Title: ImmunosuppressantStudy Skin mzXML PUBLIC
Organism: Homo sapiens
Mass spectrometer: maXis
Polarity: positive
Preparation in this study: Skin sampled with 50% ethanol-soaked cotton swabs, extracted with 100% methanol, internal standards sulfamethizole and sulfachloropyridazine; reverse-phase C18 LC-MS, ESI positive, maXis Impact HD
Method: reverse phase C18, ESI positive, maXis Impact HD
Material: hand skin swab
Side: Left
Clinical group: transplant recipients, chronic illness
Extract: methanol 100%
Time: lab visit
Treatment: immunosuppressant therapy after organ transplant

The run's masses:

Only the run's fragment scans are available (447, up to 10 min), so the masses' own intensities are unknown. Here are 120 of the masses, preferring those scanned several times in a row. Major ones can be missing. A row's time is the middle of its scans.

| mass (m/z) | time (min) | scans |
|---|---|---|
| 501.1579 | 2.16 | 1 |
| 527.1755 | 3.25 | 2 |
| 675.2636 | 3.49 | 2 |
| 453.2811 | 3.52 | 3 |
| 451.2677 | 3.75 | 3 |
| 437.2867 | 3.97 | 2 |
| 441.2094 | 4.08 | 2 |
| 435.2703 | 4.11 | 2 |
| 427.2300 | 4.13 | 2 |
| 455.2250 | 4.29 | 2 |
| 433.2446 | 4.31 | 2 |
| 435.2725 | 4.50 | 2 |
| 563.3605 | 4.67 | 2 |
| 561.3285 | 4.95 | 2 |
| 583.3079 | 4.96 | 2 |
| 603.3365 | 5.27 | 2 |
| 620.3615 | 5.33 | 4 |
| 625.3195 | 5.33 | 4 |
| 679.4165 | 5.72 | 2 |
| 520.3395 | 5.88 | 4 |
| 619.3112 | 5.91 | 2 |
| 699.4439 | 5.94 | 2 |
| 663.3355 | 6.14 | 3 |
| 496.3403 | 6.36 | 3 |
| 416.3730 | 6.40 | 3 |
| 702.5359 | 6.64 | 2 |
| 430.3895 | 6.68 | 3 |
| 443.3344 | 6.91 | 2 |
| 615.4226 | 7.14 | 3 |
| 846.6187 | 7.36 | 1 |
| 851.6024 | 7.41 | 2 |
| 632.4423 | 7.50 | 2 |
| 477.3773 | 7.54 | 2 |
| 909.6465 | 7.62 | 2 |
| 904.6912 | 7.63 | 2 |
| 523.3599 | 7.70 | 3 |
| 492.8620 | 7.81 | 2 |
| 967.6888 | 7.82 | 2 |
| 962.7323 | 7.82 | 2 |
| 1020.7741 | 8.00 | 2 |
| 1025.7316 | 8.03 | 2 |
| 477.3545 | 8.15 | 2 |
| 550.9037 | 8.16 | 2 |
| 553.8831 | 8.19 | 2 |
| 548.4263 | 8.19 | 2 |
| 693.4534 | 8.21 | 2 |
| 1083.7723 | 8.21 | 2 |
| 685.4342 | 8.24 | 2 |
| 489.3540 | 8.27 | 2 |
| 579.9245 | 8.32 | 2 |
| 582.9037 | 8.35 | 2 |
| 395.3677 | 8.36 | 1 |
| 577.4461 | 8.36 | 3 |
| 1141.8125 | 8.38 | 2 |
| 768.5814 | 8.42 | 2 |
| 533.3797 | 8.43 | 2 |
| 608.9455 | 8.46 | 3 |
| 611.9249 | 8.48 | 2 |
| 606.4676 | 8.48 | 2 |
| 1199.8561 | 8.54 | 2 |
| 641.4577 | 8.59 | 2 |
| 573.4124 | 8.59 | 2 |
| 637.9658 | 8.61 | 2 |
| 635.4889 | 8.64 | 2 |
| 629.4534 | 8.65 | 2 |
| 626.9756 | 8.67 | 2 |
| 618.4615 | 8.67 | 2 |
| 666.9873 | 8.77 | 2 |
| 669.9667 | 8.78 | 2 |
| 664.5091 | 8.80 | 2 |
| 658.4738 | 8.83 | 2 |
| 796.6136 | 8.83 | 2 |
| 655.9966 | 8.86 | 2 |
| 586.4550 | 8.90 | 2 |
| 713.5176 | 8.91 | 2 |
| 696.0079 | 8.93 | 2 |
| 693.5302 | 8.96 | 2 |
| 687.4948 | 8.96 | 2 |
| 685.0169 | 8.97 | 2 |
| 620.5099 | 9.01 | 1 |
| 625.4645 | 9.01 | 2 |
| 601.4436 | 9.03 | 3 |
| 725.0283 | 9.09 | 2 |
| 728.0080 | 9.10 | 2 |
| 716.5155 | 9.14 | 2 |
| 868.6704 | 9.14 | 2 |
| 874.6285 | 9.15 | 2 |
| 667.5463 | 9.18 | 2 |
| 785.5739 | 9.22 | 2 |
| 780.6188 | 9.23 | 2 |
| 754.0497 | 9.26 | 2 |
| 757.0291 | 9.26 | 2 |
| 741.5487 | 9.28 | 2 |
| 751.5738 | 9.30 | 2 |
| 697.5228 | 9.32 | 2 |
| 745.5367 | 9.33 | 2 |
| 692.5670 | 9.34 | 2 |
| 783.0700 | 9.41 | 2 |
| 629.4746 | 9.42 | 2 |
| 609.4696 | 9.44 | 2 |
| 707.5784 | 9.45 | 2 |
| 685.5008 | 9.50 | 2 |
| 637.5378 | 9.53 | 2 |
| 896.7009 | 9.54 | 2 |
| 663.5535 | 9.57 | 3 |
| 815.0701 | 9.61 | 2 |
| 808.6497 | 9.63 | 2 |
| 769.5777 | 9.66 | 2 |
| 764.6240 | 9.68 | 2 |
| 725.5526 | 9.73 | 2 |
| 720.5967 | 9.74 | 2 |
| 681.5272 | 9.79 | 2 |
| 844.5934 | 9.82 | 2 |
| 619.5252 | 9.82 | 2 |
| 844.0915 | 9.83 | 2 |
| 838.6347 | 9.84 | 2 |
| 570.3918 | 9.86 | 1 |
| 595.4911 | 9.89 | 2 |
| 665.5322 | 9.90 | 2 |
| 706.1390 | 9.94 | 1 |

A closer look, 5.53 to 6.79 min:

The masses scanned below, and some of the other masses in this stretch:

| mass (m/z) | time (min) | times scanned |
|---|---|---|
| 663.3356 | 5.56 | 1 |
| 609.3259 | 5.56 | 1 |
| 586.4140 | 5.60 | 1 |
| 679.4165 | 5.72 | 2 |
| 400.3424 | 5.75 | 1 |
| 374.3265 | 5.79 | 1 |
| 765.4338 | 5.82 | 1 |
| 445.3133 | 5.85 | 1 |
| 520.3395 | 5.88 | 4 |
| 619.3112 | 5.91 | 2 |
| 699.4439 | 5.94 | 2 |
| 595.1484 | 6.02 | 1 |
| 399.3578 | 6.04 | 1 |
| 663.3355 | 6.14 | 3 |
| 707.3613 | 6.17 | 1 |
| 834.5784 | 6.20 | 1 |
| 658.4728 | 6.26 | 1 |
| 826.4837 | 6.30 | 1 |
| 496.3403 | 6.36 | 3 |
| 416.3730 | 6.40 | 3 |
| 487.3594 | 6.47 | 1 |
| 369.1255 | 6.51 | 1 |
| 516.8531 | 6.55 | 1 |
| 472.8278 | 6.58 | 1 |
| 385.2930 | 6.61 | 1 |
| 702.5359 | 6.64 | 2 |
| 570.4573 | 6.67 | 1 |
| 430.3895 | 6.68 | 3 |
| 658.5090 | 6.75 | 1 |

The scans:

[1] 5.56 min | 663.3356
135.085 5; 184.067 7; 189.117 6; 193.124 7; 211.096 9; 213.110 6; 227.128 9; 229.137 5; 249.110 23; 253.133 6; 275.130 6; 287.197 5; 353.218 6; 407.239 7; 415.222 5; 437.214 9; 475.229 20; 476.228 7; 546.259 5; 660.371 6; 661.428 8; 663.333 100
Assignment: Ion C33H52NaO12+, likely [M+Na]+ of C33H52O12; structure open. This ion alone may not settle the call.
Peak assignments: 663.333 C33H52NaO12+ precursor; 476.228 C22H36O11+•; 475.229 C24H36NaO8+; 437.214 C21H34NaO8+; 407.239 C21H36NaO6+; 353.218 C16H33O8+; 287.197 C17H28NaO2+; 249.110 C12H18NaO4+; 227.128 C12H19O4+; 213.110 C9H18NaO4+; 211.096 C11H15O4+

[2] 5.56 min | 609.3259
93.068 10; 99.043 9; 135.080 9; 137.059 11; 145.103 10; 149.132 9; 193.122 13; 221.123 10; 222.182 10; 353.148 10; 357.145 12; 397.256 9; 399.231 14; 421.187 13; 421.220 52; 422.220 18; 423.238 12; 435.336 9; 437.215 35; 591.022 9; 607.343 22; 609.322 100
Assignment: Best ion formula, uncertain: C30H50NaO11+. This ion alone may not settle the call.

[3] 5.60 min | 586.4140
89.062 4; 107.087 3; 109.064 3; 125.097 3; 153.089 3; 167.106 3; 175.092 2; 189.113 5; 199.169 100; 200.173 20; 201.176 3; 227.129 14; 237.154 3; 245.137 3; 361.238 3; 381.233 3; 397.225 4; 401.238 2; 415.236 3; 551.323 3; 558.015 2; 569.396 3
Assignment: Likely CCCCCCCCCC(=O)OCCOCCOCCOCCOCCOCCOCCOCCOCCO (C28H56O11, [M+NH4]+).
Possible structures for C28H56O11 [M+NH4]+ (probability): CCCCCCCCCC(=O)OCCOCCOCCOCCOCCOCCOCCOCCOCCO (71%); other (29%)
Peak assignments: 227.129 C12H19O4+; 199.169 C12H23O2+ (piece *CCOC(=O)CCCCCCCCC); 189.113 C9H17O4+

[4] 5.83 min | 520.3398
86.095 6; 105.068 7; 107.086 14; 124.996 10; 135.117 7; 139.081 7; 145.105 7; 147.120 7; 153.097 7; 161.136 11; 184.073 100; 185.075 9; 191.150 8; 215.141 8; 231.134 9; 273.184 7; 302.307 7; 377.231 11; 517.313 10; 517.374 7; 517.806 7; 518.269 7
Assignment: Tentatively the lipid LPC 18:2 (C26H50NO7P, [M+H]+).
Peak assignments: 302.307 C18H40NO2+; 273.184 C18H25O2+; 184.073 C5H15NO4P+; 135.117 C10H15+; 107.086 C8H11+

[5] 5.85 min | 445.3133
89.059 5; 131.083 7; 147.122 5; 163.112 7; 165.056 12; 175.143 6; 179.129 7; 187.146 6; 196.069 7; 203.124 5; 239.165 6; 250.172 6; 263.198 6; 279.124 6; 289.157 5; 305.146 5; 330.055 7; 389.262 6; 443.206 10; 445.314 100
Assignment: Best ion formula, uncertain: C22H46NaO7+. This ion alone may not settle the call.

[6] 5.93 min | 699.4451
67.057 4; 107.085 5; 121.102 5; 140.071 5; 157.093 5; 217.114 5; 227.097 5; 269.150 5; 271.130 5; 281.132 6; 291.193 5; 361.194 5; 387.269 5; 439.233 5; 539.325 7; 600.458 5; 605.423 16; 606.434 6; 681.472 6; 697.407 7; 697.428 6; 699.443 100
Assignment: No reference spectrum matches. Formula: undetermined. By mass alone: 140.071 C7H10NO2+, 121.102 C9H13+, 107.085 C8H11+.

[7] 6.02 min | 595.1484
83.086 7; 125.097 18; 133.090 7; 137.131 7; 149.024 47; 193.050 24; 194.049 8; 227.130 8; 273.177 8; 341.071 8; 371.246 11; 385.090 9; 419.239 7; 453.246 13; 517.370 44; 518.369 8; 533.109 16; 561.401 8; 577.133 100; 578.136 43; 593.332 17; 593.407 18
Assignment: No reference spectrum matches. Formula: undetermined. By mass alone: 125.097 C8H13O+, 83.086 C6H11+.

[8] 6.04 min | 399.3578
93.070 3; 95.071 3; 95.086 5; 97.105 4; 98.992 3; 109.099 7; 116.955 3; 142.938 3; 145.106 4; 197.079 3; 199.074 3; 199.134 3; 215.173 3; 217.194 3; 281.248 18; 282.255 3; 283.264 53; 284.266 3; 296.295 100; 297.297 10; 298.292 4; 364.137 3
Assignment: [M+H]+ of C23H46N2O3; probably pendecamaine, CCCCCCCCCCCCCCCC(=O)NCCC[N+](C)(C)CC(=O)[O-] or a near isomer. Class: Carboxylic acids and derivatives.
Peak assignments: 296.295 C19H38NO+; 283.264 C18H35O2+; 281.248 C18H33O2+; 95.086 C7H11+

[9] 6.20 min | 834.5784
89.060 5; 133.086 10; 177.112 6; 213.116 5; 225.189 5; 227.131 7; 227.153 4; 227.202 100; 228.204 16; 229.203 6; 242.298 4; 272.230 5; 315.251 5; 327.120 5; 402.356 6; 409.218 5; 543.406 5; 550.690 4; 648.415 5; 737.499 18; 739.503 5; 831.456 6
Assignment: [M+NH4]+ of C40H80O16; probably CCCCCCCCCCCC(=O)OCCOCCOCCOCCOCCOCCOCCOCCOCCOCCOCCOCCOCCOCCO or a near isomer. Class: Fatty Acyls. This scan alone may not settle the call.
Peak assignments: 648.415 C29H62NO14+; 409.218 C29H29O2+; 402.356 C23H48NO4+; 227.202 C14H27O2+; 177.112 C8H17O4+; 133.086 C6H13O3+; 89.060 C4H9O2+

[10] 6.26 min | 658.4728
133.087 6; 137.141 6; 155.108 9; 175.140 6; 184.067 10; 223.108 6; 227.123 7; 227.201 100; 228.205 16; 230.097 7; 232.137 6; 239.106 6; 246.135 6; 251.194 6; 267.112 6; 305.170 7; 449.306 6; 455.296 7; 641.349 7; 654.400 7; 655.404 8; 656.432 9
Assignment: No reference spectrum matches. Formula: undetermined. By mass alone: 155.108 C9H15O2+, 133.087 C6H13O3+.

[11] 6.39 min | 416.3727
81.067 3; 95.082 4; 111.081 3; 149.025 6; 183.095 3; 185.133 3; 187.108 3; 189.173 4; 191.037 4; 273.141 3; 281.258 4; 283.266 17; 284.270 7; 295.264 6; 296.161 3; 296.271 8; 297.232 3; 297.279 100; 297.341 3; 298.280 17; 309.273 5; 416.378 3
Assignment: Best ion formula, uncertain: C24H50NO4+. This scan alone may not settle the call.
Peak assignments: 416.378 C24H50NO4+ precursor; 297.279 C19H37O2+

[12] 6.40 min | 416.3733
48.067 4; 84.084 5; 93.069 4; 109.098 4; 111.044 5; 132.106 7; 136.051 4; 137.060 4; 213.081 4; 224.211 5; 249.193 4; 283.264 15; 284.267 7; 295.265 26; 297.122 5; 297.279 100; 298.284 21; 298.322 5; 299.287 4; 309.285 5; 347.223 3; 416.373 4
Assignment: Best ion formula, uncertain: C24H50NO4+. This scan alone may not settle the call.
Peak assignments: 416.373 C24H50NO4+ precursor; 297.279 C19H37O2+; 283.264 C18H35O2+; 111.044 C6H7O2+; 93.069 C7H9+

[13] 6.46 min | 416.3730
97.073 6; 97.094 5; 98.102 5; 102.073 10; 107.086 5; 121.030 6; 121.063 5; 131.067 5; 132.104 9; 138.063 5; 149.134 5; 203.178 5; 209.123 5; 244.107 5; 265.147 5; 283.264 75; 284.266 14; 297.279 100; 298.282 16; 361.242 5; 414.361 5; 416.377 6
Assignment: Best ion formula, uncertain: C24H50NO4+. This scan alone may not settle the call.
Peak assignments: 416.377 C24H50NO4+ precursor; 297.279 C19H37O2+; 283.264 C18H35O2+; 203.178 C15H23+; 107.086 C8H11+

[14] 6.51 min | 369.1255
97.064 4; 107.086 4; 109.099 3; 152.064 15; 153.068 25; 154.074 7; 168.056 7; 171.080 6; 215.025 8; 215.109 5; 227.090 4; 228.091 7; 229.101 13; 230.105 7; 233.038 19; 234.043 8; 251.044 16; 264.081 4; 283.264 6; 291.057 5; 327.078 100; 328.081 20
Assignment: Best ion formula, uncertain: C21H22O4P+. Class: Organic phosphoric acids and derivatives. This scan alone may not settle the call.
Peak assignments: 327.078 C18H16O4P+ (loss of C3H6); 229.101 C18H13+; 171.080 C12H11O+; 153.068 C5H14O3P+

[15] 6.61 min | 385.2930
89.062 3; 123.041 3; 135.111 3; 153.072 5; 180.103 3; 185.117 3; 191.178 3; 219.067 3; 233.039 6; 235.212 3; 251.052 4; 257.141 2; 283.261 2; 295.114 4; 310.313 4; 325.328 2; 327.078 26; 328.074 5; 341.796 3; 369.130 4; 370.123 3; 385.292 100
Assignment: Best ion formula, uncertain: C20H42NaO5+. This ion alone may not settle the call.

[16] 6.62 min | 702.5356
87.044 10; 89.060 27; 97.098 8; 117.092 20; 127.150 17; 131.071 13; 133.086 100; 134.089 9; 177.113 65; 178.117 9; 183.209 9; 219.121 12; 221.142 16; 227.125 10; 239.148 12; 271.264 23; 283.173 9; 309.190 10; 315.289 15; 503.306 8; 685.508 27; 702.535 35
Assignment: Ion C35H76NO12+, likely [M+NH4]+ of C35H72O12; structure open.
Possible structures for C35H72O12 [M+NH4]+ (probability): CCCCCCCCCCCCCOCCOCCOCCOCCOCCOCCOCCOCCOCCOCCOCCO (31%); CC(C)CCCCCCCCCCOCCOCCOCCOCCOCCOCCOCCOCCOCCOCCOCCO (5%); other (64%)
Peak assignments: 702.535 C35H76NO12+ precursor; 685.508 C35H73O12+ (loss of NH3); 503.306 C22H47O12+; 315.289 C19H39O3+; 309.190 C14H29O7+; 271.264 C17H35O2+; 239.148 C10H23O6+; 221.142 C13H19NO2+•; 177.113 C8H17O4+; 133.086 C6H13O3+; 117.092 C6H13O2+; 89.060 C4H9O2+; 87.044 C4H7O2+

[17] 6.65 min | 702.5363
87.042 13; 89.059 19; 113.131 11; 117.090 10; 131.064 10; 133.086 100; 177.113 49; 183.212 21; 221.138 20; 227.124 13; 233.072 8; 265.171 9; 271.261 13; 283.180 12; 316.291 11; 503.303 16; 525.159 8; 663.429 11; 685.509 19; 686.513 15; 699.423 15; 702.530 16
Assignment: Ion C35H76NO12+, likely [M+NH4]+ of C35H72O12; structure open. Class: Organooxygen compounds.
Possible structures for C35H72O12 [M+NH4]+ (probability): CCCCCCCCCCCCCOCCOCCOCCOCCOCCOCCOCCOCCOCCOCCOCCO (31%); CC(C)CCCCCCCCCCOCCOCCOCCOCCOCCOCCOCCOCCOCCOCCOCCO (11%); other (58%)
Peak assignments: 702.530 C35H76NO12+ precursor; 685.509 C35H73O12+ (loss of NH3); 503.303 C22H47O12+; 221.138 C10H21O5+; 183.212 C13H27+; 177.113 C8H17O4+; 133.086 C6H13O3+; 117.090 C6H13O2+; 89.059 C4H9O2+

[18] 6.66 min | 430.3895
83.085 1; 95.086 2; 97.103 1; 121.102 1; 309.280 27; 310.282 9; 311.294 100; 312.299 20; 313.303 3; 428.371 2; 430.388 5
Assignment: [M]+ of C25H52NO4; a weak lead is bis(2-hydroxyethyl)-methyl-(2-octadecanoyloxyethyl)azanium, CCCCCCCCCCCCCCCCCC(=O)OCC[N+](C)(CCO)CCO or something close to it. This scan alone may not settle the call.
Peak assignments: 430.388 C25H52NO4+ precursor; 311.294 C20H39O2+

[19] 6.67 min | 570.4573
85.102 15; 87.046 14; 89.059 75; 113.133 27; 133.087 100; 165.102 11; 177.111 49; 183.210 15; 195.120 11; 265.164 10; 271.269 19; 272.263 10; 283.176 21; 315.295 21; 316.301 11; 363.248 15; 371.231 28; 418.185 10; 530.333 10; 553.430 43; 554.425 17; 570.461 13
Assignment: Ion C29H64NO9+, likely [M+NH4]+ of C29H60O9; structure open.

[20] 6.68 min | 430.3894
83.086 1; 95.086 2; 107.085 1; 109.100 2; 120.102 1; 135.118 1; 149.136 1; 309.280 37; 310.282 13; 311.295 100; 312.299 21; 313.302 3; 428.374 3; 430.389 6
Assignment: [M]+ of C25H52NO4; a weak lead is bis(2-hydroxyethyl)-methyl-(2-octadecanoyloxyethyl)azanium, CCCCCCCCCCCCCCCCCC(=O)OCC[N+](C)(CCO)CCO or something close to it. This scan alone may not settle the call.
Peak assignments: 430.389 C25H52NO4+ precursor; 311.295 C20H39O2+

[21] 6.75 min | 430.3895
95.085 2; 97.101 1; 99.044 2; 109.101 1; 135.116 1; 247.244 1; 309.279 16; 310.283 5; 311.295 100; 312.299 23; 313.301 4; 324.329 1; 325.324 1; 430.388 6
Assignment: [M]+ of C25H52NO4; a weak lead is bis(2-hydroxyethyl)-methyl-(2-octadecanoyloxyethyl)azanium, CCCCCCCCCCCCCCCCCC(=O)OCC[N+](C)(CCO)CCO or something close to it. This scan alone may not settle the call.
Peak assignments: 430.388 C25H52NO4+ precursor; 311.295 C20H39O2+

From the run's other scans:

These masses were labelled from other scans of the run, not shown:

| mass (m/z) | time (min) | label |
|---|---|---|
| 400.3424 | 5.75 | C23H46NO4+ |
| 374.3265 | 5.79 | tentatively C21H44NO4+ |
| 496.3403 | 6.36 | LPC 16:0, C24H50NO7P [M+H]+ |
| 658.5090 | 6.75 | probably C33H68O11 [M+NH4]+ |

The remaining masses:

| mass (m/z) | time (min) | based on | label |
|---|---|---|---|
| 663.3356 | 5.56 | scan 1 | probably C33H52O12 [M+Na]+ |
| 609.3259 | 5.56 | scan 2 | tentatively C30H50NaO11+ |
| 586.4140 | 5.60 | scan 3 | likely CCCCCCCCCC(=O)OCCOCCOCCOCCOCCOCCOCCOCCOCCO, C28H56O11 [M+NH4]+, usually a lab contaminant |
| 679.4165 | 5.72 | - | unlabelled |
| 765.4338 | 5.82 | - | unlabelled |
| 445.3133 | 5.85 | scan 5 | tentatively C22H46NaO7+ |
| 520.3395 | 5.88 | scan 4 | tentatively LPC 18:2, C26H50NO7P [M+H]+ |
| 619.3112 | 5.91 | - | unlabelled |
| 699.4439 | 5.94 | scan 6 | unlabelled |
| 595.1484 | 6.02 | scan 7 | unlabelled |
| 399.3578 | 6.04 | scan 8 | likely pendecamaine or an isomer, C23H46N2O3 [M+H]+, usually a lab contaminant |
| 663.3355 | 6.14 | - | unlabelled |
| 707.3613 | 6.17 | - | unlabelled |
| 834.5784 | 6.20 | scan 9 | likely CCCCCCCCCCCC(=O)OCCOCCOCCOCCOCCOCCOCCOCCOCCOCCOCCOCCOCCOCCO or an isomer, C40H80O16 [M+NH4]+, usually a lab contaminant |
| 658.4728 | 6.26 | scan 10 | unlabelled |
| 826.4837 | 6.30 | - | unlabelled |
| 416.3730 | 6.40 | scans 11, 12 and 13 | tentatively C24H50NO4+ |
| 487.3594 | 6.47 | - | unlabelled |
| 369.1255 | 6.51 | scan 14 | tentatively C21H22O4P+ |
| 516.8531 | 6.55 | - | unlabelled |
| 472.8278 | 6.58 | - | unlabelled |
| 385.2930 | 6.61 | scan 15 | tentatively C20H42NaO5+ |
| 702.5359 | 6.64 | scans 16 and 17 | probably C35H72O12 [M+NH4]+ |
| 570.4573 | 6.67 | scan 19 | probably C29H60O9 [M+NH4]+ |
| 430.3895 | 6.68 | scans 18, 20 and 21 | tentatively bis(2-hydroxyethyl)-methyl-(2-octadecanoyloxyethyl)azanium or an isomer, C25H52NO4 [M]+, usually a lab contaminant |